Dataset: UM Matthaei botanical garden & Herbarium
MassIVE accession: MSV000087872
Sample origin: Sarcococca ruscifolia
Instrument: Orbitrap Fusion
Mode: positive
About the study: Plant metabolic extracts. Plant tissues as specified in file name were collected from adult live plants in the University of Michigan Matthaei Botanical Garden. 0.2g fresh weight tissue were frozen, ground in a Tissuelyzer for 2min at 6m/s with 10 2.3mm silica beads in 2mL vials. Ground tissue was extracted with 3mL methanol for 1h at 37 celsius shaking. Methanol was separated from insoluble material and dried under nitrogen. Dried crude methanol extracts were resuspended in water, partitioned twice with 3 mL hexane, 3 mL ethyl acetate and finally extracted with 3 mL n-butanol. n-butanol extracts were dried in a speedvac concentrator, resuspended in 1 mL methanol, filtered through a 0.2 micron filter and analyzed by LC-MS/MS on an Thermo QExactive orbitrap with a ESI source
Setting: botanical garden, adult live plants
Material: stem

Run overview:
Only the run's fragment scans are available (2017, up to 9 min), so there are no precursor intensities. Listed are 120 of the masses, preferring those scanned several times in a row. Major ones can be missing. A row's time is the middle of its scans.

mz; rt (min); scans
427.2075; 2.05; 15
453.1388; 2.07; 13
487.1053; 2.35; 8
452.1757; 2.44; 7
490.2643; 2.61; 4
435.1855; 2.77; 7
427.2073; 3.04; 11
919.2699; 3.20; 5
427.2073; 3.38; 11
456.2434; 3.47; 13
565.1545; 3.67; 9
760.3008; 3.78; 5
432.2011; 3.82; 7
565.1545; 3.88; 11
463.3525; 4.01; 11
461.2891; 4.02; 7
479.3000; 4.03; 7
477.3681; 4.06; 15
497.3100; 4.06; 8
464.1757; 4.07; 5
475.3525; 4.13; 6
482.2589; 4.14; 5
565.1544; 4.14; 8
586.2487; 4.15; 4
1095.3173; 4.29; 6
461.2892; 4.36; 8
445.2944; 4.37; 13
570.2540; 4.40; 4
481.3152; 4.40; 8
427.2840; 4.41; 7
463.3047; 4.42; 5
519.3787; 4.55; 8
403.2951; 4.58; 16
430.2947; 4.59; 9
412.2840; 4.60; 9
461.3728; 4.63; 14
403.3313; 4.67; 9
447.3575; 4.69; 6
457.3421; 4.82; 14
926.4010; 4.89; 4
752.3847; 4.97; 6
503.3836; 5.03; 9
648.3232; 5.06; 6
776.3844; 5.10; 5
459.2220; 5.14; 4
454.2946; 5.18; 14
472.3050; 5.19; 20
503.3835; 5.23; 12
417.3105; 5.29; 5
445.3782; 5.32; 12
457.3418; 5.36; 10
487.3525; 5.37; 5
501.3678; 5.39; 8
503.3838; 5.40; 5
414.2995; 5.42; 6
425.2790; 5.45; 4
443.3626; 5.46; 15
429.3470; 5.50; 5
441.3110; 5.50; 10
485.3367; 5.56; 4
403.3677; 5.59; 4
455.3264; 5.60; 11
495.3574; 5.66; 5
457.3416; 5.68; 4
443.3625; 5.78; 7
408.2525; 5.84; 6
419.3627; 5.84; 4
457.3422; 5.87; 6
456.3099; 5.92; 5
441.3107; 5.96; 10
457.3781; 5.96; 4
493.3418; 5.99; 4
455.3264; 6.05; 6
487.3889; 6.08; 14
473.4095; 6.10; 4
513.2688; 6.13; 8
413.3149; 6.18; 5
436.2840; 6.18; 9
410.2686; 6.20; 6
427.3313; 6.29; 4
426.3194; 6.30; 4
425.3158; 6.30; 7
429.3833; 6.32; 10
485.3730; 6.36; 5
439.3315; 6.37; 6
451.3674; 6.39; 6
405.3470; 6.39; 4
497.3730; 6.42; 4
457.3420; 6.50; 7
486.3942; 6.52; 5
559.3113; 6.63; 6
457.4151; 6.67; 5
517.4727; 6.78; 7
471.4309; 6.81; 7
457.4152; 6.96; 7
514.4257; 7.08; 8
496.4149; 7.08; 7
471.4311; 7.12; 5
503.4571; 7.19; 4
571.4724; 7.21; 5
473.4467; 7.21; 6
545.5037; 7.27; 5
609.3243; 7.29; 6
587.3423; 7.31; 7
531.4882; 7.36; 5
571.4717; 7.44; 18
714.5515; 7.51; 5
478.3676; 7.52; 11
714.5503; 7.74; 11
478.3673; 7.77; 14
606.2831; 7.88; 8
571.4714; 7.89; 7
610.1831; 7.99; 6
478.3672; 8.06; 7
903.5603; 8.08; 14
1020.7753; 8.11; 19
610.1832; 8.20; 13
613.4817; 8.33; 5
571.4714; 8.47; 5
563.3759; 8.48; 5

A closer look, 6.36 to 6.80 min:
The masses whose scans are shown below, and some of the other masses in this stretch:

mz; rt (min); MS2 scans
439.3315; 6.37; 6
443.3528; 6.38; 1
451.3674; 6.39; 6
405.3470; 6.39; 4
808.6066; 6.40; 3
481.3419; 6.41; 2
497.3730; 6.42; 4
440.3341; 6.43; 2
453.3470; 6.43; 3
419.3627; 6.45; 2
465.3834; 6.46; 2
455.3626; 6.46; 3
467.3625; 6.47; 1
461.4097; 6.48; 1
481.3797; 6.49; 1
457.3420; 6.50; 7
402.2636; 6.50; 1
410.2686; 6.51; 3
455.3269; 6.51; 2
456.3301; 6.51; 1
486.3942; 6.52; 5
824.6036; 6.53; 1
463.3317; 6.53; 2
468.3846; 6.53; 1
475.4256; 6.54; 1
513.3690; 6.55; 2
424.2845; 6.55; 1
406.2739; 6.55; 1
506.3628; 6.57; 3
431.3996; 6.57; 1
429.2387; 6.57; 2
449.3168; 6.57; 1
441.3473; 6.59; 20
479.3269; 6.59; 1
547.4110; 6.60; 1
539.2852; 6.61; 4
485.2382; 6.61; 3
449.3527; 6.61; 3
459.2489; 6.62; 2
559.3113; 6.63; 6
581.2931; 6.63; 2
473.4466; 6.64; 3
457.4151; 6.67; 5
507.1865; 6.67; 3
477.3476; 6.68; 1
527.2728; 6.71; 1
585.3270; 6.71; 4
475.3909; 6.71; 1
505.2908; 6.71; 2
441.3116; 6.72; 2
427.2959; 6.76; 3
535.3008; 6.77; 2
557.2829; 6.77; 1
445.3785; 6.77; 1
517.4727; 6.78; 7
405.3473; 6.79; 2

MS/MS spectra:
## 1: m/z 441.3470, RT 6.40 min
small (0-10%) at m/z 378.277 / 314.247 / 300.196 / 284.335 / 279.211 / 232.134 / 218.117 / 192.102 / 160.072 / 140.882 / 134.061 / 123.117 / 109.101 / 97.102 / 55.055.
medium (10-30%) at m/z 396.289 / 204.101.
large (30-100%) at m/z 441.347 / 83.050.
C28H45N2O2+; most likely C28H44N2O2 as [M+H]+. No structure assigned. Likely class: Steroids and steroid derivatives.
Fragment ions: m/z 441.347 precursor; m/z 396.289 C26H38NO2+ (C2H7N lost); m/z 314.247 C21H32NO+ (C7H13NO lost); m/z 300.196 C19H26NO2+ (C9H19N lost); m/z 279.211 C21H27+ (C7H18N2O2 lost); m/z 218.117 C13H16NO2+; m/z 204.101 C12H14NO2+; m/z 192.102 C11H14NO2+; m/z 109.101 C8H13+; m/z 83.050 C5H7O+; m/z 55.055 C4H7+
Candidates for C28H44N2O2 [M+H]+, with the chance of each: 17% Pachysamine M, CC(C)=CC(=O)NC1=CCC2(C)C(CCC3C2CCC2(C)C3CCC2C(C)N(C)C)C1=O; 16% CC=C(C)C(=O)NC1=CCC2(C)C(CCC3C2CCC2(C)C3CCC2C(C)N(C)C)C1=O; 67% other

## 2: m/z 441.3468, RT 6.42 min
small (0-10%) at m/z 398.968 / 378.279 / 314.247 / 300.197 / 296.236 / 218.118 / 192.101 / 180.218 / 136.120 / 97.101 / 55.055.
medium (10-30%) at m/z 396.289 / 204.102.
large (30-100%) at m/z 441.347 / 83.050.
C28H45N2O2+; most likely C28H44N2O2 as [M+H]+. No structure assigned. Likely class: Steroids and steroid derivatives.
Fragment ions: m/z 441.347 precursor; m/z 396.289 C26H38NO2+ (C2H7N lost); m/z 378.279 C26H36NO+; m/z 314.247 C21H32NO+ (C7H13NO lost); m/z 218.118 C13H16NO2+; m/z 204.102 C12H14NO2+; m/z 192.101 C11H14NO2+; m/z 83.050 C5H7O+; m/z 55.055 C4H7+
Candidates for C28H44N2O2 [M+H]+, with the chance of each: 17% Pachysamine M, CC(C)=CC(=O)NC1=CCC2(C)C(CCC3C2CCC2(C)C3CCC2C(C)N(C)C)C1=O; 16% CC=C(C)C(=O)NC1=CCC2(C)C(CCC3C2CCC2(C)C3CCC2C(C)N(C)C)C1=O; 67% other

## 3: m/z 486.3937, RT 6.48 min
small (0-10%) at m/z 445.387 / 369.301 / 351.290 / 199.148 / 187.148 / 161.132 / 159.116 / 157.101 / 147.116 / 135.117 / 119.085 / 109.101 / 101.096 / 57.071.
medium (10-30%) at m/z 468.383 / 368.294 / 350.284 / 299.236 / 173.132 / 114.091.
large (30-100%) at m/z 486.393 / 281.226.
The ion is best explained as C31H52NO3+.
Fragment ions: m/z 486.393 precursor; m/z 468.383 C31H50NO2+ (H2O lost); m/z 368.294 C25H38NO+ (C6H14O2 lost); m/z 351.290 C22H39O3+ (C9H13N lost); m/z 299.236 C21H31O+ (C10H21NO2 lost); m/z 281.226 C21H29+; m/z 199.148 C15H19+; m/z 187.148 C14H19+; m/z 173.132 C13H17+; m/z 161.132 C12H17+; m/z 159.116 C12H15+; m/z 157.101 C12H13+; m/z 147.116 C11H15+; m/z 135.117 C10H15+; m/z 119.085 C9H11+; m/z 114.091 C6H12NO+; m/z 109.101 C8H13+; m/z 101.096 C6H13O+; m/z 57.071 C4H9+

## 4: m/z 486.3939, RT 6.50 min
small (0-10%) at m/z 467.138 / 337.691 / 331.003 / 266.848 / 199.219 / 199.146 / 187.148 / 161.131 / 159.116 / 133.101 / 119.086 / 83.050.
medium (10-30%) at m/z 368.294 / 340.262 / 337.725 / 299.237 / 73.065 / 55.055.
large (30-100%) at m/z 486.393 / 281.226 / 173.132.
Tentative composition C31H52NO3+.
Fragment ions: m/z 486.393 precursor; m/z 368.294 C25H38NO+ (C6H14O2 lost); m/z 299.237 C21H31O+ (C10H21NO2 lost); m/z 281.226 C21H29+; m/z 187.148 C14H19+; m/z 173.132 C13H17+; m/z 159.116 C12H15+; m/z 133.101 C10H13+; m/z 119.086 C9H11+; m/z 83.050 C5H7O+; m/z 73.065 C4H9O+; m/z 55.055 C4H7+

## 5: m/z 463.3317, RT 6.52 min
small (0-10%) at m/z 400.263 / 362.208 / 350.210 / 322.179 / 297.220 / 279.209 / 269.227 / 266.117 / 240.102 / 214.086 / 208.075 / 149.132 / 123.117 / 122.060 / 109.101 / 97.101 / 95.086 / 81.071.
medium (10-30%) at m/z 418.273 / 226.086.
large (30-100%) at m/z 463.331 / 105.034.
Tentative composition C30H43N2O2+. Likely class: Steroids and steroid derivatives.
Fragment ions: m/z 463.331 precursor; m/z 418.273 C28H36NO2+ (C2H7N lost); m/z 400.263 C28H34NO+; m/z 322.179 C21H24NO2+ (C9H19N lost); m/z 297.220 C21H29O+ (C9H14N2O lost); m/z 240.102 C15H14NO2+; m/z 226.086 C14H12NO2+; m/z 214.086 C13H12NO2+; m/z 208.075 C14H10NO+; m/z 123.117 C9H15+; m/z 105.034 C7H5O+; m/z 97.101 C7H13+; m/z 95.086 C7H11+
Candidates for C30H42N2O2 [M+H]+, with the chance of each: 21% Axillaridine A, CC(C1CCC2C3CCC4C(=O)C(NC(=O)c5ccccc5)=CCC4(C)C3CCC21C)N(C)C; 79% other

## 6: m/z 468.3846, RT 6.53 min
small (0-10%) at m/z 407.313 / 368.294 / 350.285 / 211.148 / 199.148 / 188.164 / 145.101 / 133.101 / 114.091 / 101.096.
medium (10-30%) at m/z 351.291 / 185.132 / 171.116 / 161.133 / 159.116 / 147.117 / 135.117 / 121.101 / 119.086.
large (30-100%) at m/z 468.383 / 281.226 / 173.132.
Low-mass fragments fit 173.132 C13H17+, 171.116 C13H15+, 161.133 C12H17+, 159.116 C12H15+, 147.117 C11H15+, 145.101 C11H13+, 135.117 C10H15+, 133.101 C10H13+, 121.101 C9H13+, 114.091 C6H12NO+, 101.096 C6H13O+.

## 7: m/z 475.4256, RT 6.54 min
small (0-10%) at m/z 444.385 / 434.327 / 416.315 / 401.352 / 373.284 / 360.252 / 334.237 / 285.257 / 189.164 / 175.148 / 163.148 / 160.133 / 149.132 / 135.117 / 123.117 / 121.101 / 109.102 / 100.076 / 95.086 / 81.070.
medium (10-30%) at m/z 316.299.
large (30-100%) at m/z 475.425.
Tentative composition C30H55N2O2+.
Fragment ions: m/z 475.425 precursor; m/z 401.352 C26H45N2O+ (C4H10O lost); m/z 316.299 C22H38N+ (C8H17NO2 lost); m/z 285.257 C21H33+ (C9H22N2O2 lost); m/z 189.164 C14H21+; m/z 175.148 C13H19+; m/z 163.148 C12H19+; m/z 160.133 C8H18NO2+; m/z 149.132 C11H17+; m/z 135.117 C10H15+; m/z 123.117 C9H15+; m/z 121.101 C9H13+; m/z 109.102 C8H13+; m/z 100.076 C5H10NO+; m/z 95.086 C7H11+; m/z 81.070 C6H9+

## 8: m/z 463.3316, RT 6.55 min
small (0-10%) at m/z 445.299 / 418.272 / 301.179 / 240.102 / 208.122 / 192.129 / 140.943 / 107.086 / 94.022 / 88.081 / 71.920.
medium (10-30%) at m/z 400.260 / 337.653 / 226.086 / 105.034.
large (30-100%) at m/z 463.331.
Tentative composition C30H43N2O2+.

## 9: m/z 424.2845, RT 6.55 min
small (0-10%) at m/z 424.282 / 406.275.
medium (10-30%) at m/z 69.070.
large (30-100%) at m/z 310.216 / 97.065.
Tentative composition C27H38NO3+.
Fragment ions: m/z 424.282 precursor; m/z 406.275 C27H36NO2+ (H2O lost); m/z 310.216 C21H28NO+ (C6H10O2 lost); m/z 97.065 C6H9O+; m/z 69.070 C5H9+
Candidates for C27H34O3 [M+NH4]+, with the chance of each: 25% Testosterone phenylacetate, CC12CCC(=O)C=C1CCC1C2CCC2(C)C(OC(=O)Cc3ccccc3)CCC12; 75% other

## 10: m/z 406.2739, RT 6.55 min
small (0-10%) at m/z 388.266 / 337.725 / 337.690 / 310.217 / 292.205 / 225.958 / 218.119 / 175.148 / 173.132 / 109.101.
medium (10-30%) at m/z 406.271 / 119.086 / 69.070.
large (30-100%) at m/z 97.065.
Tentative composition C27H36NO2+. Another ion of the same compound would help confirm this.
Fragment ions: m/z 406.271 precursor; m/z 119.086 C9H11+; m/z 97.065 C6H9O+; m/z 69.070 C5H9+

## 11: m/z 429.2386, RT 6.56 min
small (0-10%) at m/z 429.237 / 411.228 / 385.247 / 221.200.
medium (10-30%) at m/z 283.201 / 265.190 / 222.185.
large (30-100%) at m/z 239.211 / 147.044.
Tentative composition C27H34NaO3+. Another ion of the same compound would help confirm this.

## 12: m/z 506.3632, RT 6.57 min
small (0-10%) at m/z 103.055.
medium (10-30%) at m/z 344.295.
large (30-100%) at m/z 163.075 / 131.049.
Candidate ion formulas, none certain: C33H48NO3+, score 0.39.

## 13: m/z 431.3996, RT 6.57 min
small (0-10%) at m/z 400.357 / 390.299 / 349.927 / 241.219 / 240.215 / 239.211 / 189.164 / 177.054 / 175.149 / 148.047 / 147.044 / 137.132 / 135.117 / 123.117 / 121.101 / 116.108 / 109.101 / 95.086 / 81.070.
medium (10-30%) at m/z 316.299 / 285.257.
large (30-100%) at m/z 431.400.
Precursor loses CH5N to 400.357. Low-mass fragments fit 137.132 C10H17+, 135.117 C10H15+, 123.117 C9H15+, 121.101 C9H13+, 109.101 C8H13+.

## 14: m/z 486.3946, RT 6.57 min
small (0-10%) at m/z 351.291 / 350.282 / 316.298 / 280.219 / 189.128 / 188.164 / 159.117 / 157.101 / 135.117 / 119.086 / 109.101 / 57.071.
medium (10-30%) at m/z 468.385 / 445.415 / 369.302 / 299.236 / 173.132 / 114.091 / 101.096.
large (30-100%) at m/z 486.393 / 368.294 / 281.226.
Precursor loses H2O to 468.385. Low-mass fragments fit 173.132 C13H17+, 159.117 C12H15+, 157.101 C12H13+, 135.117 C10H15+, 119.086 C9H11+, 114.091 C6H12NO+, 109.101 C8H13+, 101.096 C6H13O+.

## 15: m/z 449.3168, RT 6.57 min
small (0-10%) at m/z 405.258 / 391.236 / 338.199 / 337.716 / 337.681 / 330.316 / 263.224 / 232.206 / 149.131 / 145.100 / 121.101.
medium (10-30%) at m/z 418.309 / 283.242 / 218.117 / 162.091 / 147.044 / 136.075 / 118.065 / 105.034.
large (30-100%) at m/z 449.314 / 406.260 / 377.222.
Candidate ion formulas, none certain: C29H41N2O2+, score 0.16. Low-mass fragments fit 162.091 C10H12NO+, 136.075 C8H10NO+, 121.101 C9H13+, 118.065 C8H8N+. Commonly read as 136.075 (tyrosine immonium), though other structures fit.

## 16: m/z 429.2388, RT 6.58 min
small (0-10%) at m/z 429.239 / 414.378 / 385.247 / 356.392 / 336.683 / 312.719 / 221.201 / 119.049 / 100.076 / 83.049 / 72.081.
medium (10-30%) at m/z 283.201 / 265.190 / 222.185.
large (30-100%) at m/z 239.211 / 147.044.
Tentative composition C27H34NaO3+. Another ion of the same compound would help confirm this.

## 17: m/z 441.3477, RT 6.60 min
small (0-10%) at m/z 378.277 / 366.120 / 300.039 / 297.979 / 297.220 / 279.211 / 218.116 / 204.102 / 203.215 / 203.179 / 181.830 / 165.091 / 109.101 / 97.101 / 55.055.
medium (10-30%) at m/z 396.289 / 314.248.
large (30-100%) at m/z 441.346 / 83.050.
C28H45N2O2+; most likely C28H44N2O2 as [M+H]+. No structure assigned. Likely class: Steroids and steroid derivatives.
Fragment ions: m/z 441.346 precursor; m/z 396.289 C26H38NO2+ (C2H7N lost); m/z 314.248 C21H32NO+ (C7H13NO lost); m/z 204.102 C12H14NO2+; m/z 83.050 C5H7O+; m/z 55.055 C4H7+
Candidates for C28H44N2O2 [M+H]+, with the chance of each: 17% Pachysamine M, CC(C)=CC(=O)NC1=CCC2(C)C(CCC3C2CCC2(C)C3CCC2C(C)N(C)C)C1=O; 16% CC=C(C)C(=O)NC1=CCC2(C)C(CCC3C2CCC2(C)C3CCC2C(C)N(C)C)C1=O; 67% other

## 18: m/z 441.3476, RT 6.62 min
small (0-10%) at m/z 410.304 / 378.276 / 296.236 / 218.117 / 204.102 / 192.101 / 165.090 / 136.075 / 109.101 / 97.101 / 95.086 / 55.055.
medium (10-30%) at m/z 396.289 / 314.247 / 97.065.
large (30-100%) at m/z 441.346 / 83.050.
C28H45N2O2+; most likely C28H44N2O2 as [M+H]+. No structure assigned. Likely class: Steroids and steroid derivatives.
Fragment ions: m/z 441.346 precursor; m/z 410.304 C27H40NO2+ (CH5N lost); m/z 396.289 C26H38NO2+ (C2H7N lost); m/z 218.117 C13H16NO2+; m/z 204.102 C12H14NO2+; m/z 192.101 C11H14NO2+; m/z 97.065 C6H9O+; m/z 83.050 C5H7O+; m/z 55.055 C4H7+
Candidates for C28H44N2O2 [M+H]+, with the chance of each: 17% Pachysamine M, CC(C)=CC(=O)NC1=CCC2(C)C(CCC3C2CCC2(C)C3CCC2C(C)N(C)C)C1=O; 16% CC=C(C)C(=O)NC1=CCC2(C)C(CCC3C2CCC2(C)C3CCC2C(C)N(C)C)C1=O; 67% other

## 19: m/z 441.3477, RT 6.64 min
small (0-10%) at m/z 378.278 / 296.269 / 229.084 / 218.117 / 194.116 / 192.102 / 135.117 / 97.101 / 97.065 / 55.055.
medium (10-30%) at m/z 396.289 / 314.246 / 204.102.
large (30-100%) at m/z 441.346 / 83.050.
C28H45N2O2+; most likely C28H44N2O2 as [M+H]+. No structure assigned. Likely class: Steroids and steroid derivatives.
Fragment ions: m/z 441.346 precursor; m/z 396.289 C26H38NO2+ (C2H7N lost); m/z 378.278 C26H36NO+; m/z 218.117 C13H16NO2+; m/z 204.102 C12H14NO2+; m/z 192.102 C11H14NO2+; m/z 97.065 C6H9O+; m/z 83.050 C5H7O+; m/z 55.055 C4H7+
Candidates for C28H44N2O2 [M+H]+, with the chance of each: 17% Pachysamine M, CC(C)=CC(=O)NC1=CCC2(C)C(CCC3C2CCC2(C)C3CCC2C(C)N(C)C)C1=O; 16% CC=C(C)C(=O)NC1=CCC2(C)C(CCC3C2CCC2(C)C3CCC2C(C)N(C)C)C1=O; 67% other

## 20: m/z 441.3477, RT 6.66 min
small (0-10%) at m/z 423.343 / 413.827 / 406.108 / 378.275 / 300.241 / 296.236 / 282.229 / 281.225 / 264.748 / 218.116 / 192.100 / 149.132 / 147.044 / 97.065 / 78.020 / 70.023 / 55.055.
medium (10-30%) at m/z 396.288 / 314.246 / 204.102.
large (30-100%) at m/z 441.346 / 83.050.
C28H45N2O2+; most likely C28H44N2O2 as [M+H]+. No structure assigned. Likely class: Steroids and steroid derivatives.
Fragment ions: m/z 441.346 precursor; m/z 204.102 C12H14NO2+; m/z 83.050 C5H7O+; m/z 55.055 C4H7+
Candidates for C28H44N2O2 [M+H]+, with the chance of each: 17% Pachysamine M, CC(C)=CC(=O)NC1=CCC2(C)C(CCC3C2CCC2(C)C3CCC2C(C)N(C)C)C1=O; 16% CC=C(C)C(=O)NC1=CCC2(C)C(CCC3C2CCC2(C)C3CCC2C(C)N(C)C)C1=O; 67% other

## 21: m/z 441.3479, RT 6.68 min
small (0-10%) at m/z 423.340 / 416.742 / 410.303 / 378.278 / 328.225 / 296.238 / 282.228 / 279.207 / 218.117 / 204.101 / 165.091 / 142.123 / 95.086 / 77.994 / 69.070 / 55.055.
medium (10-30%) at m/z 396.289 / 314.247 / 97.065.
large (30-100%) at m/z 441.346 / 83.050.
C28H45N2O2+; most likely C28H44N2O2 as [M+H]+. No structure assigned. Likely class: Steroids and steroid derivatives.
Fragment ions: m/z 441.346 precursor; m/z 396.289 C26H38NO2+ (C2H7N lost); m/z 314.247 C21H32NO+ (C7H13NO lost); m/z 218.117 C13H16NO2+; m/z 204.101 C12H14NO2+; m/z 165.091 C10H13O2+; m/z 142.123 C8H16NO+; m/z 97.065 C6H9O+; m/z 83.050 C5H7O+; m/z 69.070 C5H9+; m/z 55.055 C4H7+
Candidates for C28H44N2O2 [M+H]+, with the chance of each: 17% Pachysamine M, CC(C)=CC(=O)NC1=CCC2(C)C(CCC3C2CCC2(C)C3CCC2C(C)N(C)C)C1=O; 16% CC=C(C)C(=O)NC1=CCC2(C)C(CCC3C2CCC2(C)C3CCC2C(C)N(C)C)C1=O; 67% other

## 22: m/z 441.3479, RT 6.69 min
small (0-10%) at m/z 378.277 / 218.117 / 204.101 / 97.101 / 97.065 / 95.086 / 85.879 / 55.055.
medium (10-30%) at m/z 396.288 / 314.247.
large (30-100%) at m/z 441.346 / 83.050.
C28H45N2O2+; most likely C28H44N2O2 as [M+H]+. No structure assigned.
Fragment ions: m/z 441.346 precursor; m/z 396.288 C26H38NO2+ (C2H7N lost); m/z 314.247 C21H32NO+ (C7H13NO lost); m/z 218.117 C13H16NO2+; m/z 204.101 C12H14NO2+; m/z 97.101 C7H13+; m/z 97.065 C6H9O+; m/z 95.086 C7H11+; m/z 83.050 C5H7O+; m/z 55.055 C4H7+
Candidates for C28H44N2O2 [M+H]+, with the chance of each: 17% Pachysamine M, CC(C)=CC(=O)NC1=CCC2(C)C(CCC3C2CCC2(C)C3CCC2C(C)N(C)C)C1=O; 16% CC=C(C)C(=O)NC1=CCC2(C)C(CCC3C2CCC2(C)C3CCC2C(C)N(C)C)C1=O; 67% other

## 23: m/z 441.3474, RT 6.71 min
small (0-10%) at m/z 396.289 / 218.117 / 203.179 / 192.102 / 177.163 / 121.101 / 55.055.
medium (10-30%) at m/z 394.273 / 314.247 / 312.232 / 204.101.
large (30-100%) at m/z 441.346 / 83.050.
C28H45N2O2+; most likely C28H44N2O2 as [M+H]+. No structure assigned. Likely class: Steroids and steroid derivatives.
Fragment ions: m/z 441.346 precursor; m/z 396.289 C26H38NO2+ (C2H7N lost); m/z 314.247 C21H32NO+ (C7H13NO lost); m/z 312.232 C21H30NO+ (C7H15NO lost); m/z 218.117 C13H16NO2+; m/z 204.101 C12H14NO2+; m/z 177.163 C13H21+; m/z 83.050 C5H7O+; m/z 55.055 C4H7+
Candidates for C28H44N2O2 [M+H]+, with the chance of each: 17% Pachysamine M, CC(C)=CC(=O)NC1=CCC2(C)C(CCC3C2CCC2(C)C3CCC2C(C)N(C)C)C1=O; 16% CC=C(C)C(=O)NC1=CCC2(C)C(CCC3C2CCC2(C)C3CCC2C(C)N(C)C)C1=O; 67% other

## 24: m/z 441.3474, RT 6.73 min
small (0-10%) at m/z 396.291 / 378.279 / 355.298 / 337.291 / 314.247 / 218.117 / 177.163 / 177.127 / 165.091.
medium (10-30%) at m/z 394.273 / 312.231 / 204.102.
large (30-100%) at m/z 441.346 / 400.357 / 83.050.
C28H45N2O2+; most likely C28H44N2O2 as [M+H]+. No structure assigned.

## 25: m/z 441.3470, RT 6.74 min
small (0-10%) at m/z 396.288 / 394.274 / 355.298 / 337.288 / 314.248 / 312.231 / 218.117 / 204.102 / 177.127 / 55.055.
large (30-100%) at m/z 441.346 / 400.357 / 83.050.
C28H45N2O2+; most likely C28H44N2O2 as [M+H]+. No structure assigned. Much of the strong signal is not assigned to this ion.

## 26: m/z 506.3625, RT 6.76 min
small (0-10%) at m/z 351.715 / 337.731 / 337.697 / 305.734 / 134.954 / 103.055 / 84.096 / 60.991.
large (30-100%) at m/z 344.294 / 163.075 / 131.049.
Tentative composition C33H48NO3+. Another ion of the same compound would help confirm this.
Fragment ions: m/z 344.294 C23H38NO+ (C10H10O2 lost); m/z 163.075 C10H11O2+; m/z 131.049 C9H7O+

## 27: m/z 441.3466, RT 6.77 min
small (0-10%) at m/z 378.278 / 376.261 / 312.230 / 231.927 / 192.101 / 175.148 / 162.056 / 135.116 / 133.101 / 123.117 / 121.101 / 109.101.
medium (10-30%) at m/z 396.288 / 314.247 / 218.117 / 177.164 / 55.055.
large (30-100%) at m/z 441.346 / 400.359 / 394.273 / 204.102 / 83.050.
C28H45N2O2+; most likely C28H44N2O2 as [M+H]+. No structure assigned. Likely class: Steroids and steroid derivatives.
Fragment ions: m/z 441.346 precursor; m/z 314.247 C21H32NO+ (C7H13NO lost); m/z 218.117 C13H16NO2+; m/z 204.102 C12H14NO2+; m/z 192.101 C11H14NO2+; m/z 177.164 C13H21+; m/z 109.101 C8H13+; m/z 83.050 C5H7O+; m/z 55.055 C4H7+
Candidates for C28H44N2O2 [M+H]+, with the chance of each: 34% Pachysamine M, CC(C)=CC(=O)NC1=CCC2(C)C(CCC3C2CCC2(C)C3CCC2C(C)N(C)C)C1=O; 11% CC=C(C)C(=O)NC1=CCC2(C)C(CCC3C2CCC2(C)C3CCC2C(C)N(C)C)C1=O; 4% CNC(C)C1CCC2C1(C)CCC1C3(C)CCC(NC(=O)C=C(C)C)C(=O)C3=CCC12C; 3% CNC(C)C1CCC2C3CCC4C(C=O)C(NC(=O)C=C(C)C)=CCC4(C)C3CCC12C; 48% other

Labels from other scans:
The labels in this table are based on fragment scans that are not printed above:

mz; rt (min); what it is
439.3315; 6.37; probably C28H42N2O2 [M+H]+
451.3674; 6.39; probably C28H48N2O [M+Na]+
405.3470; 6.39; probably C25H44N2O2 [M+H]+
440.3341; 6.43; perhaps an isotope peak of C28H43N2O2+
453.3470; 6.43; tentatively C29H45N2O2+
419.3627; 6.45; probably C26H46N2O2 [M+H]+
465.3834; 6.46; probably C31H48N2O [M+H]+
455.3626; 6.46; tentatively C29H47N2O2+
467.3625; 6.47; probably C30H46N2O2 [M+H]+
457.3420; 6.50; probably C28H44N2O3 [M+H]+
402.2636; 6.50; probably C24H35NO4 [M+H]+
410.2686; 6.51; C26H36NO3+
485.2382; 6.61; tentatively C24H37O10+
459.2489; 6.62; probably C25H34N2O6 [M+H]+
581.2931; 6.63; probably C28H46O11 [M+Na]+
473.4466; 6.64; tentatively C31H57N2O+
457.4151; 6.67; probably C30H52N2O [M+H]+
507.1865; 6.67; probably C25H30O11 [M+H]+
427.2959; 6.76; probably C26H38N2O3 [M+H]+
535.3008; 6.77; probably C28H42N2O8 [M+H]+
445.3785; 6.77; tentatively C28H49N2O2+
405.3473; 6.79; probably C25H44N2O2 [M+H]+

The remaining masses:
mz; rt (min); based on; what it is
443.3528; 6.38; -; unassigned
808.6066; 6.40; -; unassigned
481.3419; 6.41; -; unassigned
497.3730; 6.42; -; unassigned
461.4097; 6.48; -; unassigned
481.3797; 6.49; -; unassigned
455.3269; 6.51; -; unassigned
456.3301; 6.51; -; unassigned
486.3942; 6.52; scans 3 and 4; C31H52NO3+
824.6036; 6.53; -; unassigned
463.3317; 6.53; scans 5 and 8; tentatively C30H43N2O2+
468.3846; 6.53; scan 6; unassigned
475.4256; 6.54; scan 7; tentatively C30H55N2O2+
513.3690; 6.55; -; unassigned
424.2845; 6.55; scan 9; tentatively C27H38NO3+
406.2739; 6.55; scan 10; tentatively C27H36NO2+
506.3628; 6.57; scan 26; tentatively C33H48NO3+
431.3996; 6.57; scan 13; unassigned
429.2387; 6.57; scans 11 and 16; tentatively C27H34NaO3+
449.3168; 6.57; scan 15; unassigned
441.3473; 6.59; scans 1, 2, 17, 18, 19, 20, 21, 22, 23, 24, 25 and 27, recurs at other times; probably C28H44N2O2 [M+H]+ (perhaps background, or a peak's tail)
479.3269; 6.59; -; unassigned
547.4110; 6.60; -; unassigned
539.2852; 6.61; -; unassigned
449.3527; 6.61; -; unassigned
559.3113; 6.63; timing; probably [M+H]+ of the molecule that gives 581.2931 (C28H46O11)
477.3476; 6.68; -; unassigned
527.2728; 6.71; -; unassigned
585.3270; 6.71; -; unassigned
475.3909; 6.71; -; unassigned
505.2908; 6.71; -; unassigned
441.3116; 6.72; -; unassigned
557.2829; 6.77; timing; probably [M+Na]+ of the molecule that gives 535.3008 (C28H42N2O8)
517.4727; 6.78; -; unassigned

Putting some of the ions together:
- At 6.63 min, 2 masses probably come from one molecule, C28H46O11: 581.2931 [M+Na]+ and 559.3113 [M+H]+.
- At 6.77 min, 2 masses probably come from one molecule, C28H42N2O8: 535.3008 [M+H]+ and 557.2829 [M+Na]+.